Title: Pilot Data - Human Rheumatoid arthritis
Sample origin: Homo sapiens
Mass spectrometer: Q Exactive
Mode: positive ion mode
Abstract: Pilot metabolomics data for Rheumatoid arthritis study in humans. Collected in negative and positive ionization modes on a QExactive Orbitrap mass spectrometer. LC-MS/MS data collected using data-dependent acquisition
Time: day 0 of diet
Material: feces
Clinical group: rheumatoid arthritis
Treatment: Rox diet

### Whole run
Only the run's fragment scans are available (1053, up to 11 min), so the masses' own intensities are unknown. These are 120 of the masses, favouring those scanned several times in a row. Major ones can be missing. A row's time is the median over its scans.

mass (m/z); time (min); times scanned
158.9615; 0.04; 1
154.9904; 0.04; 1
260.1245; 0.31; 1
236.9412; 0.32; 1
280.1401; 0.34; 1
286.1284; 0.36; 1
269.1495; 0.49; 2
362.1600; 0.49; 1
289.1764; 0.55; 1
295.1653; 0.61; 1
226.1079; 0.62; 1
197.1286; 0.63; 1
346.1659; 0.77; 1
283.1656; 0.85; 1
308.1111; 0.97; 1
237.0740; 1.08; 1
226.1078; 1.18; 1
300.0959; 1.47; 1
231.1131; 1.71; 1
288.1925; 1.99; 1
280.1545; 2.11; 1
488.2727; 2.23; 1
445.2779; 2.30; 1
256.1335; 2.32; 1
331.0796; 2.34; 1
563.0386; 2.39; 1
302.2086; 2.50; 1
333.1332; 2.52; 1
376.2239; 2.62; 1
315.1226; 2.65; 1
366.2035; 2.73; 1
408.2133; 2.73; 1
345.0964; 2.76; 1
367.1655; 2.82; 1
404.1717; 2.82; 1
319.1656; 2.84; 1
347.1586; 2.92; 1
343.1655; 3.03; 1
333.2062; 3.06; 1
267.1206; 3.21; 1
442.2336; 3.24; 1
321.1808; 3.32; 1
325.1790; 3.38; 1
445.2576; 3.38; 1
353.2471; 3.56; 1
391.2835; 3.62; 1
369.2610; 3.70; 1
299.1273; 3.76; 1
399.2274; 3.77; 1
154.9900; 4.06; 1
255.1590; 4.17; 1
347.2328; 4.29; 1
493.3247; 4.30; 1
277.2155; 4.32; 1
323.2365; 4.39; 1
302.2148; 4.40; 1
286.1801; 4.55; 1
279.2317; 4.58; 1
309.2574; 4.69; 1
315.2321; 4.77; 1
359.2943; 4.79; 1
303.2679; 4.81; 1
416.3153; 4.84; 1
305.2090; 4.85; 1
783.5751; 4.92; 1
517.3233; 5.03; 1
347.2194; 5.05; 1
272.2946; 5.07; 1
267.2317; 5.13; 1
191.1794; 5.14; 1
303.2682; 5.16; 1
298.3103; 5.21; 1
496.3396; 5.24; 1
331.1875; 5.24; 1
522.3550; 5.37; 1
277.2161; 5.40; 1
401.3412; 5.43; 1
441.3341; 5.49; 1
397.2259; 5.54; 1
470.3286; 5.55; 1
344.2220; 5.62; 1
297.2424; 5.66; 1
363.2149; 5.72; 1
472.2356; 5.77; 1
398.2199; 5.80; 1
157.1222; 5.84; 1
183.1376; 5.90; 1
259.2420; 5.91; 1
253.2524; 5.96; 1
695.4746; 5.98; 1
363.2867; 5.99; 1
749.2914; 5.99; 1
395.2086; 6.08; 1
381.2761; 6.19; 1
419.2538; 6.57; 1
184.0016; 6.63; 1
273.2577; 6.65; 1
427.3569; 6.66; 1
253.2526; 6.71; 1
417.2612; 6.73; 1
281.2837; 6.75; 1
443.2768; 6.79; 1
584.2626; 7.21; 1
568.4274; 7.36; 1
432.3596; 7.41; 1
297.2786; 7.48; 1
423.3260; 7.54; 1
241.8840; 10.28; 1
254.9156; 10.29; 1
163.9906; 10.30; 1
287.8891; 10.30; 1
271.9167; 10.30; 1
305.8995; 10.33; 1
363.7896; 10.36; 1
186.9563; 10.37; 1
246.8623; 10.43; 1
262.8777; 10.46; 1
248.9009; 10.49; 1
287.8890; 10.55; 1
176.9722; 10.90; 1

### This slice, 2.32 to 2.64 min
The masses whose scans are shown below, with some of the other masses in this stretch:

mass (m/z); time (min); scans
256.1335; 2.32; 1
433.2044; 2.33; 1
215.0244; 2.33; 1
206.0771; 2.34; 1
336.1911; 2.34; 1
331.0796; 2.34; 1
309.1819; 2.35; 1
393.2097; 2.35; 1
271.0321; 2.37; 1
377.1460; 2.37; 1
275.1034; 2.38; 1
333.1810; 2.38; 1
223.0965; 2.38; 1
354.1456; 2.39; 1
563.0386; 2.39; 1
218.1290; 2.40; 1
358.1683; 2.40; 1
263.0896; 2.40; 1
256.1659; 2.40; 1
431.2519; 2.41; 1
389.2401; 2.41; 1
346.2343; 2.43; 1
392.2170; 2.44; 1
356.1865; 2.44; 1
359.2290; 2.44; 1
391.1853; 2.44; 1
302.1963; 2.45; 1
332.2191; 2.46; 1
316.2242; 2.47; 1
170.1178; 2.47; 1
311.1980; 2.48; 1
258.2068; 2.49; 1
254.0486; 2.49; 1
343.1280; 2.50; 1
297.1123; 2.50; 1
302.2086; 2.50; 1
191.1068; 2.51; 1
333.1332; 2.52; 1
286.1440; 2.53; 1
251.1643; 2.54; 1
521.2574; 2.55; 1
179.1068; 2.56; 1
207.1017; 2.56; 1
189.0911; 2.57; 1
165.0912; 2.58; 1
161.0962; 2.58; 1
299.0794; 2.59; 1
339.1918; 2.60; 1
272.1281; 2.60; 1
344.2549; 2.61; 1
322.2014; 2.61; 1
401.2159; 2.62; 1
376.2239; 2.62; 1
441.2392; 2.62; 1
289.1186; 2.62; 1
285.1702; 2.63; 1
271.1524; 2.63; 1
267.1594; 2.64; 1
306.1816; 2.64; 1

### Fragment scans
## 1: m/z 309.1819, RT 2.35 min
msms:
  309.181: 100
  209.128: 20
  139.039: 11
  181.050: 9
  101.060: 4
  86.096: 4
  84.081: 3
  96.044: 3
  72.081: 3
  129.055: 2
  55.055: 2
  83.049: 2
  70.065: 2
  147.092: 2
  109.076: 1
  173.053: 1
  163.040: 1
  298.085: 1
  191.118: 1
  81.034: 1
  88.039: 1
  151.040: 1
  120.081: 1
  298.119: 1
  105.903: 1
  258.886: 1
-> Small ions: 147.092 C9H11N2+, 139.039 C7H7O3+, 129.055 C6H9O3+, 109.076 C6H9N2+, 101.060 C5H9O2+, 96.044 C5H6NO+, 86.096 C5H12N+, 84.081 C5H10N+, 83.049 C5H7O+, 72.081 C4H10N+, 70.065 C4H8N+, 55.055 C4H7+. Commonly read as 86.096 (leucine or isoleucine immonium), 84.081 (lysine or pipecolate immonium), though other structures fit. Formula: undetermined. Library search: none.

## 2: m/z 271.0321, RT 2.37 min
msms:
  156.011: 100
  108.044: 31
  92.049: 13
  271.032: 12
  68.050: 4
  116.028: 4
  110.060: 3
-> sulfamethizole, C9H10N4O2S2, [M+H]+, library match (level 2). SMILES Cc1nnc(NS(=O)(=O)c2ccc(N)cc2)s1 Isomers are not excluded.
Peak formulas, by exact mass: 92.049: C6H6N+ (*c1ccc(N)cc1); 108.044: C6H6NO+; 110.060: C6H8NO+; 116.028: C3H6N3S+; 156.011: C6H6NO2S+ (*S(=O)(=O)c1ccc(N)cc1); 271.032: C9H11N4O2S2+ (precursor)

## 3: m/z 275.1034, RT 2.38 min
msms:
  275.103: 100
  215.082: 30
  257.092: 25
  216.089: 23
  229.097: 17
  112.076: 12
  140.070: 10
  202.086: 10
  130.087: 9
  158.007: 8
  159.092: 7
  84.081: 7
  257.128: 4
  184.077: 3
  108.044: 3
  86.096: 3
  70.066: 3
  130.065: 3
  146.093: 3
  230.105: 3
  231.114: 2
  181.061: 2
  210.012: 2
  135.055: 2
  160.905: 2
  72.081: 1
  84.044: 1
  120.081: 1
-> Composition C14H15N2O4+; not identified further. (p = 0.95).
Peak formulas, by exact mass: 70.066: C4H8N+; 72.081: C4H10N+; 84.044: C4H6NO+; 84.081: C5H10N+; 108.044: C6H6NO+; 112.076: C6H10NO+; 120.081: C8H10N+; 130.065: C9H8N+; 135.055: C7H7N2O+; 140.070: C7H10NO2+; 159.092: C10H11N2+; 181.061: C8H9N2O3+ (loss of C6H6O); 184.077: C12H10NO+ (loss of C2H5NO3); 202.086: C12H12NO2+ (loss of C2H3NO2); 215.082: C12H11N2O2+ (loss of C2H4O2); 216.089: C12H12N2O2+•; 229.097: C13H13N2O2+ (loss of CH2O2); 231.114: C13H15N2O2+ (loss of CO2); 257.092: C14H13N2O3+ (loss of H2O); 275.103: C14H15N2O4+ (precursor)

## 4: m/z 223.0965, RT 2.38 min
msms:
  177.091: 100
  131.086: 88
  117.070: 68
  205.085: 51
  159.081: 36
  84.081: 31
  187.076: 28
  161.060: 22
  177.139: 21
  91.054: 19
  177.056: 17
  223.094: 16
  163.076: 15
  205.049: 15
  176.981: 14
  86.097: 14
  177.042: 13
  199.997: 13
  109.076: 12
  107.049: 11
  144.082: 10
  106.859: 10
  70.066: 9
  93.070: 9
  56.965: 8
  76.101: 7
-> Mass differences fit H2O to 205.085, 2 H2O to 187.076, CH2O2 to 177.091, CH2O2 + H2O to 159.081. Small ions: 131.086 C10H11+, 117.070 C9H9+, 107.049 C7H7O+, 93.070 C7H9+, 91.054 C7H7+, 86.097 C5H12N+, 84.081 C5H10N+. Commonly read as 91.054 (benzyl or tropylium), 84.081 (lysine or pipecolate immonium), though other structures fit. Formula: undetermined. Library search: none.

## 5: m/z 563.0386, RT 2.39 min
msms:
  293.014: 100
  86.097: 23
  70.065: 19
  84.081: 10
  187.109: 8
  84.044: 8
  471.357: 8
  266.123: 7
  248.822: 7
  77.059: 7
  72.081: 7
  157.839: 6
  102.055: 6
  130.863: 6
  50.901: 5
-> Elutes with scan 2, and together they fit one molecule, C9H10N4O2S2, as [M+H]+ there and [2M+Na]+ here. Without that clue: Small ions: 102.055 C4H8NO2+, 86.097 C5H12N+, 84.081 C5H10N+, 84.044 C4H6NO+, 72.081 C4H10N+, 70.065 C4H8N+. Commonly read as 86.097 (leucine or isoleucine immonium), 70.065 (proline immonium), though other structures fit. Formula: undetermined. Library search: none.

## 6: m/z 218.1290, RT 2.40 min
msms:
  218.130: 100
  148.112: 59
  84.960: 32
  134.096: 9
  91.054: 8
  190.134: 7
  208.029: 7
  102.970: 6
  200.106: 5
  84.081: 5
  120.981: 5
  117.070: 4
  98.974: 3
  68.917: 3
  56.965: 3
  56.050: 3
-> Likely formula C12H15N3O ([M+H]+, ion C12H16N3O+). (p = 0.94).
Peak formulas, by exact mass: 56.050: C3H6N+; 84.081: C5H10N+; 91.054: C7H7+; 117.070: C9H9+; 134.096: C9H12N+ (loss of C3H4N2O); 148.112: C10H14N+ (loss of C2H2N2O); 190.134: C11H16N3+ (loss of CO); 218.130: C12H16N3O+ (precursor)

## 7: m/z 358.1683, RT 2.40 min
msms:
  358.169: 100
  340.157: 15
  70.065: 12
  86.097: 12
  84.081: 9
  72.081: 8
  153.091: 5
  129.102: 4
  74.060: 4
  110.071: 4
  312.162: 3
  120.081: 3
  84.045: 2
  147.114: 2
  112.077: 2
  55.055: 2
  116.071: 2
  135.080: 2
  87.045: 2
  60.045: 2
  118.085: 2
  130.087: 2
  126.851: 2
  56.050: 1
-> Mass differences fit H2O to 340.157, CH2O2 to 312.162. Small ions: 130.087 C6H12NO2+, 129.102 C6H13N2O+, 120.081 C8H10N+, 116.071 C5H10NO2+, 110.071 C5H8N3+, 87.045 C4H7O2+, 86.097 C5H12N+, 84.081 C5H10N+, 84.045 C4H6NO+, 74.060 C3H8NO+, 72.081 C4H10N+, 70.065 C4H8N+, 60.045 C2H6NO+, 56.050 C3H6N+, 55.055 C4H7+. Commonly read as 120.081 (phenylalanine immonium), 110.071 (histidine immonium), 86.097 (leucine or isoleucine immonium), though other structures fit. Formula: undetermined. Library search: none.

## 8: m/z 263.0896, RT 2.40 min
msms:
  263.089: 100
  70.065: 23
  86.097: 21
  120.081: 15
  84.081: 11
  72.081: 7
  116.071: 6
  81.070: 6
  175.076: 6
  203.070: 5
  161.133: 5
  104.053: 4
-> Mass differences fit C2H4O2 to 203.070. Small ions: 120.081 C8H10N+, 116.071 C5H10NO2+, 86.097 C5H12N+, 84.081 C5H10N+, 81.070 C6H9+, 72.081 C4H10N+, 70.065 C4H8N+. Commonly read as 120.081 (phenylalanine immonium), 86.097 (leucine or isoleucine immonium), 84.081 (lysine or pipecolate immonium), though other structures fit. Formula: undetermined. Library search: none.

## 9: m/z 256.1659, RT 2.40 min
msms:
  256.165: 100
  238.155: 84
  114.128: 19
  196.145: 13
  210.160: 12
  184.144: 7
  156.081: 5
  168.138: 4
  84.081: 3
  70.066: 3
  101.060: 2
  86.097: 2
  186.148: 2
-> Likely formula C12H21N3O3 ([M+H]+, ion C12H22N3O3+). (p = 0.97).
Peak formulas, by exact mass: 114.128: C7H16N+; 156.081: C11H10N+; 168.138: C10H18NO+ (loss of C2H4N2O2); 184.144: C9H18N3O+ (loss of C3H4O2); 196.145: C10H18N3O+ (loss of C2H4O2); 210.160: C11H20N3O+ (loss of CH2O2); 238.155: C12H20N3O2+ (loss of H2O); 256.165: C12H22N3O3+ (precursor)

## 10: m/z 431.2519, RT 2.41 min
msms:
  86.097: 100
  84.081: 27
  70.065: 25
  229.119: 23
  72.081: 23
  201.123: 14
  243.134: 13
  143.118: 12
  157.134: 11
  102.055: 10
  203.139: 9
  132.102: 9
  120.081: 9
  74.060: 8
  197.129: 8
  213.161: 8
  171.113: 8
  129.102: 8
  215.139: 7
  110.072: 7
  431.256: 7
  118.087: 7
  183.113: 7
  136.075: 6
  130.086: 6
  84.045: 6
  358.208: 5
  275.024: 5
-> Likely formula C19H34N4O7 ([M+H]+, ion C19H35N4O7+). (p = 0.90).
Peak formulas, by exact mass: 70.065: C4H8N+; 72.081: C4H10N+; 74.060: C3H8NO+; 84.045: C4H6NO+; 84.081: C5H10N+; 86.097: C5H12N+; 102.055: C4H8NO2+; 110.072: C5H8N3+; 118.087: C5H12NO2+; 120.081: C8H10N+; 129.102: C6H13N2O+; 130.086: C6H12NO2+; 132.102: C6H14NO2+; 136.075: C8H10NO+; 143.118: C7H15N2O+; 157.134: C8H17N2O+; 171.113: C8H15N2O2+; 183.113: C9H15N2O2+; 197.129: C10H17N2O2+; 201.123: C9H17N2O3+; 203.139: C9H19N2O3+; 215.139: C10H19N2O3+; 229.119: C10H17N2O4+; 243.134: C11H19N2O4+

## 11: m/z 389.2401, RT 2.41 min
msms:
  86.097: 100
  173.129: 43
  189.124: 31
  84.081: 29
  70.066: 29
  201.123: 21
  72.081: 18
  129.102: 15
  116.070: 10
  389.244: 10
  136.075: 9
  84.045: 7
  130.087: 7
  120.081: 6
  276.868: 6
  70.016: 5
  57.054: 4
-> Likely formula C17H32N4O6 ([M+H]+, ion C17H33N4O6+). (p = 0.98). Class: Polypeptides.
Peak formulas, by exact mass: 70.066: C4H8N+; 72.081: C4H10N+; 84.045: C4H6NO+; 84.081: C5H10N+; 86.097: C5H12N+; 116.070: C5H10NO2+; 120.081: C8H10N+; 129.102: C6H13N2O+; 130.087: C6H12NO2+; 136.075: C8H10NO+; 173.129: C8H17N2O2+; 189.124: C8H17N2O3+; 201.123: C9H17N2O3+

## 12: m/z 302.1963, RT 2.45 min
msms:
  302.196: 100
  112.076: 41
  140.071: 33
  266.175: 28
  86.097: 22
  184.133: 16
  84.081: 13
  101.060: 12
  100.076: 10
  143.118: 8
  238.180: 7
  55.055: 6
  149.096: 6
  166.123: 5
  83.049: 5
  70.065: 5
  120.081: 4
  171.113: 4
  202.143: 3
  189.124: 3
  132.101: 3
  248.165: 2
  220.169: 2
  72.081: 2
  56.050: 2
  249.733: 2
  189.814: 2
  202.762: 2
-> Likely formula C15H27NO5 ([M+H]+, ion C15H28NO5+). (p = 0.90).
Peak formulas, by exact mass: 55.055: C4H7+; 56.050: C3H6N+; 70.065: C4H8N+; 72.081: C4H10N+; 83.049: C5H7O+; 84.081: C5H10N+; 86.097: C5H12N+; 100.076: C5H10NO+; 101.060: C5H9O2+; 112.076: C6H10NO+; 120.081: C8H10N+; 132.101: C6H14NO2+; 140.071: C7H10NO2+; 149.096: C10H13O+; 166.123: C10H16NO+; 184.133: C10H18NO2+; 202.143: C10H20NO3+; 220.169: C14H22NO+; 238.180: C14H24NO2+ (loss of CH2O2 + H2O); 248.165: C15H22NO2+ (loss of 3 H2O); 266.175: C15H24NO3+ (loss of 2 H2O); 302.196: C15H28NO5+ (precursor)

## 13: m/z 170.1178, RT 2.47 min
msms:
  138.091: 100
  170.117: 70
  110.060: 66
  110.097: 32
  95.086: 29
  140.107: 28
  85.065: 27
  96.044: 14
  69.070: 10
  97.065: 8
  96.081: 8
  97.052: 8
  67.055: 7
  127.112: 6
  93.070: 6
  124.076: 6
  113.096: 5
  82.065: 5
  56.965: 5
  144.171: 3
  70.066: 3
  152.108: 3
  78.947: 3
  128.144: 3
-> Composition C9H16NO2+; not identified further. (p = 1.00).
Peak formulas, by exact mass: 67.055: C5H7+; 69.070: C5H9+; 82.065: C5H8N+ (loss of C4H8O2); 85.065: C5H9O+ (loss of C4H7NO); 93.070: C7H9+ (loss of C2H7NO2); 95.086: C7H11+ (loss of C2H5NO2); 96.044: C5H6NO+ (loss of C4H10O); 96.081: C6H10N+ (loss of C3H6O2); 97.065: C6H9O+ (loss of C3H7NO); 110.060: C6H8NO+ (loss of C3H8O); 110.097: C7H12N+ (loss of C2H4O2); 113.096: C7H13O+ (loss of C2H3NO); 124.076: C7H10NO+ (loss of C2H6O); 127.112: C8H15O+ (loss of HNCO); 138.091: C8H12NO+ (loss of CH4O); 140.107: C8H14NO+ (loss of CH2O); 170.117: C9H16NO2+ (precursor)

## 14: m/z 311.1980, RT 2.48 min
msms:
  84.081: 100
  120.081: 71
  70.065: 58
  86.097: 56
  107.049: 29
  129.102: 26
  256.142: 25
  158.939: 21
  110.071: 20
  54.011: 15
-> Small ions: 120.081 C8H10N+, 110.071 C5H8N3+, 107.049 C7H7O+, 86.097 C5H12N+, 84.081 C5H10N+, 70.065 C4H8N+. Commonly read as 120.081 (phenylalanine immonium), 110.071 (histidine immonium), 86.097 (leucine or isoleucine immonium), though other structures fit. Candidate ion formulas, none certain: C17H23N6+ 0.10. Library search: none.

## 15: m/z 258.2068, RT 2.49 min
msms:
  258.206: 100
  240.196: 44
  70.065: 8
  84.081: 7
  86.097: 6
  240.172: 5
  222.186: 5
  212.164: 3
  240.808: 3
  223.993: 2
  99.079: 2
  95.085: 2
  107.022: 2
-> Likely formula C14H27NO3 ([M+H]+, ion C14H28NO3+). (p = 0.70).
Peak formulas, by exact mass: 70.065: C4H8N+; 84.081: C5H10N+; 86.097: C5H12N+; 95.085: C7H11+; 212.164: C12H22NO2+ (loss of C2H6O); 222.186: C14H24NO+ (loss of 2 H2O); 240.196: C14H26NO2+ (loss of H2O); 258.206: C14H28NO3+ (precursor)
Candidates for C14H27NO3 [M+H]+, with the chance of each: CC1NC(CCCCCCCC(=O)O)CCC1O: 0.12; none of these: 0.88

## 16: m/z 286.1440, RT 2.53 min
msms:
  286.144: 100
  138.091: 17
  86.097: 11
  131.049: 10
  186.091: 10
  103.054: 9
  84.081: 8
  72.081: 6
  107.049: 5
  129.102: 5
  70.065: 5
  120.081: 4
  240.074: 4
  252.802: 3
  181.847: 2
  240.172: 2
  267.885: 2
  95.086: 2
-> Tentative composition C17H20NO3+. (p = 0.87).
Peak formulas, by exact mass: 70.065: C4H8N+; 72.081: C4H10N+; 84.081: C5H10N+; 86.097: C5H12N+; 95.086: C7H11+; 103.054: C8H7+; 107.049: C7H7O+; 120.081: C8H10N+; 131.049: C9H7O+; 138.091: C8H12NO+; 186.091: C12H12NO+; 286.144: C17H20NO3+ (precursor)
Candidates, with the chance of each: Aposcopolamine, C=C(C(=O)OC1CC2C3OC3C(C1)N2C)c1ccccc1 as [M+H]+: 0.27; C=C(C(=O)OC1CC2CC(=O)C(C1)N2C)c1ccccc1 as [M+H]+: 0.05; CN1C2CC(OC(=O)C=Cc3ccccc3)CC1C(O)C2O as [M+H-H2O]+: 0.03; none of these: 0.65

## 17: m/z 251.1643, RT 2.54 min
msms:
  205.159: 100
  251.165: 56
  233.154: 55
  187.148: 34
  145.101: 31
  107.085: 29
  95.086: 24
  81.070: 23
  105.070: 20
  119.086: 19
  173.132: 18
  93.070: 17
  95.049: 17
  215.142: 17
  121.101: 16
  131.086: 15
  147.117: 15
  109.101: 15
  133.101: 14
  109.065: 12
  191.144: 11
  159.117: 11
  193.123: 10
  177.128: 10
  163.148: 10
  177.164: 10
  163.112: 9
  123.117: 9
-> Composition C15H23O3+; not identified further. (p = 1.00).
Peak formulas, by exact mass: 81.070: C6H9+; 93.070: C7H9+; 95.049: C6H7O+; 95.086: C7H11+; 105.070: C8H9+; 107.085: C8H11+; 109.065: C7H9O+; 109.101: C8H13+; 119.086: C9H11+; 121.101: C9H13+; 123.117: C9H15+; 131.086: C10H11+; 133.101: C10H13+; 145.101: C11H13+; 147.117: C11H15+; 159.117: C12H15+ (loss of C3H8O3); 163.112: C11H15O+ (loss of C4H8O2); 163.148: C12H19+ (loss of C3H4O3); 173.132: C13H17+ (loss of C2H6O3); 177.128: C12H17O+ (loss of C3H6O2); 177.164: C13H21+ (loss of C2H2O3); 187.148: C14H19+ (loss of CH2O2 + H2O); 191.144: C13H19O+ (loss of C2H4O2); 193.123: C12H17O2+ (loss of C3H6O); 205.159: C14H21O+ (loss of CH2O2); 233.154: C15H21O2+ (loss of H2O); 251.165: C15H23O3+ (precursor)

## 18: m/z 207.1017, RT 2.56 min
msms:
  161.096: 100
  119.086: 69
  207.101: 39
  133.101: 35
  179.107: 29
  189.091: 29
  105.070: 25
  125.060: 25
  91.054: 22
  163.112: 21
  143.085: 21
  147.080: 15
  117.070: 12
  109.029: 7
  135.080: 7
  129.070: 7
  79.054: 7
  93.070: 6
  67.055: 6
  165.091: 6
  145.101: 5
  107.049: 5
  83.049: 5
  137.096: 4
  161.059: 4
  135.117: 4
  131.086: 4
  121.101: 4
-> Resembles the [M+H]+ spectrum of 2-Methyl-3-methoxy-4-phenylbutyric acid (COC(Cc1ccccc1)C(C)C(=O)O, m/z 209.1172); the precursor differs by -H2. So [M+H]+ of C12H14O3. Treat the relationship as a lead only.
Peak formulas, by exact mass: 67.055: C5H7+; 79.054: C6H7+; 83.049: C5H7O+; 91.054: C7H7+; 93.070: C7H9+; 105.070: C8H9+; 107.049: C7H7O+; 117.070: C9H9+ (loss of C3H6O3); 119.086: C9H11+ (loss of C3H4O3); 121.101: C9H13+ (loss of C3H2O3); 129.070: C10H9+ (loss of C2H6O3); 131.086: C10H11+ (loss of C2H4O3); 133.101: C10H13+ (loss of C2H2O3); 135.117: C10H15+ (loss of C2O3); 143.085: C11H11+ (loss of CH2O2 + H2O); 145.101: C11H13+ (loss of CH2O3); 147.080: C10H11O+ (loss of C2H4O2); 161.059: C10H9O2+ (loss of C2H6O); 161.096: C11H13O+ (loss of CH2O2); 163.112: C11H15O+ (loss of CO2); 165.091: C10H13O2+ (loss of C2H2O); 179.107: C11H15O2+ (loss of CO); 189.091: C12H13O2+ (loss of H2O); 207.101: C12H15O3+ (precursor)

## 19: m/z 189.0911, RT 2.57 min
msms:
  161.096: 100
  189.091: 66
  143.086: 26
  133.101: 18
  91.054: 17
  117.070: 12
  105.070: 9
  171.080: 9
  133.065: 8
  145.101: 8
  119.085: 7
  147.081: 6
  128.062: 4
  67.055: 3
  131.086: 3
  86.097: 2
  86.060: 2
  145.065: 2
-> Appears at about the same time as scan 18, and together they fit one molecule, C12H14O3, as [M+H]+ there and [M+H-H2O]+ here. That would make the ion C12H13O2+.
Peak formulas, by exact mass: 91.054: C7H7+ (loss of C5H6O2); 105.070: C8H9+ (loss of C4H4O2); 117.070: C9H9+ (loss of C3H4O2); 119.085: C9H11+ (loss of C3H2O2); 133.065: C9H9O+ (loss of C3H4O); 133.101: C10H13+ (loss of C2O2); 143.086: C11H11+ (loss of CH2O2); 145.101: C11H13+ (loss of CO2); 147.081: C10H11O+ (loss of C2H2O); 161.096: C11H13O+ (loss of CO); 171.080: C12H11O+ (loss of H2O); 189.091: C12H13O2+ (precursor)

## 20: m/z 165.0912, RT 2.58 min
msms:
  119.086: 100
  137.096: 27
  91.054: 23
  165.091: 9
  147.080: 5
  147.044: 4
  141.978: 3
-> Composition C10H13O2+; not identified further. (p = 1.00).
Peak formulas, by exact mass: 91.054: C7H7+ (loss of C3H6O2); 119.086: C9H11+ (loss of CH2O2); 137.096: C9H13O+ (loss of CO); 147.080: C10H11O+ (loss of H2O); 165.091: C10H13O2+ (precursor)

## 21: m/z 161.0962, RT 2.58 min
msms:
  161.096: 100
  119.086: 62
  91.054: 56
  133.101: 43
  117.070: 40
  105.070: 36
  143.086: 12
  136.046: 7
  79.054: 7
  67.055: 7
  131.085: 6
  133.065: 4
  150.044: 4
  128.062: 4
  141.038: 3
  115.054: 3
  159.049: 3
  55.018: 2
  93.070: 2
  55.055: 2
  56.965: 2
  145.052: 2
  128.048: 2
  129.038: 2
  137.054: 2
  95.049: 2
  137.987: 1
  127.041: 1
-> Composition C11H13O+; not identified further. (p = 1.00).
Peak formulas, by exact mass: 67.055: C5H7+ (loss of C6H6O); 79.054: C6H7+ (loss of C5H6O); 91.054: C7H7+ (loss of C4H6O); 105.070: C8H9+ (loss of C3H4O); 115.054: C9H7+ (loss of C2H6O); 117.070: C9H9+ (loss of C2H4O); 119.086: C9H11+ (loss of C2H2O); 131.085: C10H11+ (loss of CH2O); 133.065: C9H9O+ (loss of C2H4); 133.101: C10H13+ (loss of CO); 143.086: C11H11+ (loss of H2O); 161.096: C11H13O+ (precursor)

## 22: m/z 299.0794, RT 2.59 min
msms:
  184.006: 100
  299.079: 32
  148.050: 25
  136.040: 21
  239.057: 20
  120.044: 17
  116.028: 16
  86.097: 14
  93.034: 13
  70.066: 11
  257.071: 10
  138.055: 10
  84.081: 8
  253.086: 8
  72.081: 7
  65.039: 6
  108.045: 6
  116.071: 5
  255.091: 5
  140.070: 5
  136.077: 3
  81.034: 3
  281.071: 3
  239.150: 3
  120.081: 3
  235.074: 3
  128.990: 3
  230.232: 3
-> Mass differences fit C2H4O2 to 239.057. Small ions: 138.055 C7H8NO2+, 116.071 C5H10NO2+, 108.045 C6H6NO+, 93.034 C6H5O+, 86.097 C5H12N+, 84.081 C5H10N+, 72.081 C4H10N+, 70.066 C4H8N+, 65.039 C5H5+. Formula: undetermined. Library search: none.

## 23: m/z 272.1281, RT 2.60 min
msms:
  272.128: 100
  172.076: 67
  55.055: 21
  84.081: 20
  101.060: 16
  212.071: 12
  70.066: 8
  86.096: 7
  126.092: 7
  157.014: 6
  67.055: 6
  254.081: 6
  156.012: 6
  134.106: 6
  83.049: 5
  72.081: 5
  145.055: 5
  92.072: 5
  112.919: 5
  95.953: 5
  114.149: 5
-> Composition C16H18NO3+; not identified further. (p = 1.00).
Peak formulas, by exact mass: 55.055: C4H7+; 67.055: C5H7+; 70.066: C4H8N+; 72.081: C4H10N+; 83.049: C5H7O+; 84.081: C5H10N+; 86.096: C5H12N+; 101.060: C5H9O2+; 126.092: C7H12NO+; 172.076: C11H10NO+; 212.071: C13H10NO2+ (loss of C3H8O); 272.128: C16H18NO3+ (precursor)

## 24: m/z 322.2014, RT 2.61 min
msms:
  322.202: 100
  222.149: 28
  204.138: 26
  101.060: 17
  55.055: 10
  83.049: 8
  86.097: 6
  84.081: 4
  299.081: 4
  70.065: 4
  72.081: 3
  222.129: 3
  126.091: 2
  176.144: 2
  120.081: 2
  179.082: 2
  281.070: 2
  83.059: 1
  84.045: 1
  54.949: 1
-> Composition C18H28NO4+; not identified further. (p = 0.93).
Peak formulas, by exact mass: 55.055: C4H7+; 70.065: C4H8N+; 72.081: C4H10N+; 83.049: C5H7O+; 84.045: C4H6NO+; 84.081: C5H10N+; 86.097: C5H12N+; 101.060: C5H9O2+; 120.081: C8H10N+; 126.091: C7H12NO+; 176.144: C12H18N+; 204.138: C13H18NO+; 222.149: C13H20NO2+; 322.202: C18H28NO4+ (precursor)

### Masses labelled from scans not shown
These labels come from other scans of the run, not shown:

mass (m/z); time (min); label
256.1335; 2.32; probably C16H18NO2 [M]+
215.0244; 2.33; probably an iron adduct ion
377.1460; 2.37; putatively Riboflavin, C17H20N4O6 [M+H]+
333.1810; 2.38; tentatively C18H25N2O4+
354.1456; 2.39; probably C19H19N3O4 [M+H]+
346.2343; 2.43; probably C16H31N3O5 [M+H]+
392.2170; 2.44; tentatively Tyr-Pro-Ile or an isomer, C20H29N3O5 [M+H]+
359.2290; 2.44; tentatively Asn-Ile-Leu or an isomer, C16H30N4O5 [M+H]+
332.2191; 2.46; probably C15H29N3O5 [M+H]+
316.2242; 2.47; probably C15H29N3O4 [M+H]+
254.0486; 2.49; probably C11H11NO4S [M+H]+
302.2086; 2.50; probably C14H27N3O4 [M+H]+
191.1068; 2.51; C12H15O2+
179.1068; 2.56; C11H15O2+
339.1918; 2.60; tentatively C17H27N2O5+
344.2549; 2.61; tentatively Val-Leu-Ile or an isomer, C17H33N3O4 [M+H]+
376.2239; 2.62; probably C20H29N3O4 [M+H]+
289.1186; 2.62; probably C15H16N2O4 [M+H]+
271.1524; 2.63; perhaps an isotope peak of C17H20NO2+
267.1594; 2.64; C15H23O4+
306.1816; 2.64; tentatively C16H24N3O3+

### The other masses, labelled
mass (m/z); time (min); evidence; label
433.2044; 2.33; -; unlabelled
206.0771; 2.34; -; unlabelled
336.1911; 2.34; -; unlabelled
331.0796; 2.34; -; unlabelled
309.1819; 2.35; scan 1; unlabelled
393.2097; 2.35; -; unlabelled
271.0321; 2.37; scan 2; putatively sulfamethizole, C9H10N4O2S2 [M+H]+, often an added standard
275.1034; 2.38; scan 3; C14H15N2O4+
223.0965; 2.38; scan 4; unlabelled
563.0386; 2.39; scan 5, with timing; probably [2M+Na]+ of the molecule that gives 271.0321 (putatively sulfamethizole), often an added standard
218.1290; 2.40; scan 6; probably C12H15N3O [M+H]+
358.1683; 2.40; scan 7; unlabelled
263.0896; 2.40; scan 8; unlabelled
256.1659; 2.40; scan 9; probably C12H21N3O3 [M+H]+
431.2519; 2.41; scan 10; probably C19H34N4O7 [M+H]+
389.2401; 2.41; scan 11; probably C17H32N4O6 [M+H]+
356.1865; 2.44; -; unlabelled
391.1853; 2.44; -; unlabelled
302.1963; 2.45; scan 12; probably C15H27NO5 [M+H]+
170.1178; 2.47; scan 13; C9H16NO2+
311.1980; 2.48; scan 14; unlabelled
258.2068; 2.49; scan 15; probably C14H27NO3 [M+H]+
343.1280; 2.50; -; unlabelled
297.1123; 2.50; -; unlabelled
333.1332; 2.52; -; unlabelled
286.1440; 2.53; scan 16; tentatively C17H20NO3+
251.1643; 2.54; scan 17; C15H23O3+
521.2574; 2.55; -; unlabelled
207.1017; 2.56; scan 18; probably C12H14O3 [M+H]+
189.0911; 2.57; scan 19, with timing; probably [M+H-H2O]+ of the molecule that gives 207.1017 (C12H14O3)
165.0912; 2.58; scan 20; C10H13O2+
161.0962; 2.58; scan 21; C11H13O+
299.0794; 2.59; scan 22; unlabelled
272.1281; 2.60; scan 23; C16H18NO3+
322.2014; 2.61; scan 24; C18H28NO4+
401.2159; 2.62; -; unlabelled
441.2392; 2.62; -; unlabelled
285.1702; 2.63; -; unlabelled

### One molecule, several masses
- At 2.37 min, 2 masses probably come from one molecule, putatively sulfamethizole (C9H10N4O2S2), often an added standard: 271.0321 [M+H]+ and 563.0386 [2M+Na]+.
- At 2.56 min, 2 masses probably come from one molecule, C12H14O3: 207.1017 [M+H]+ and 189.0911 [M+H-H2O]+.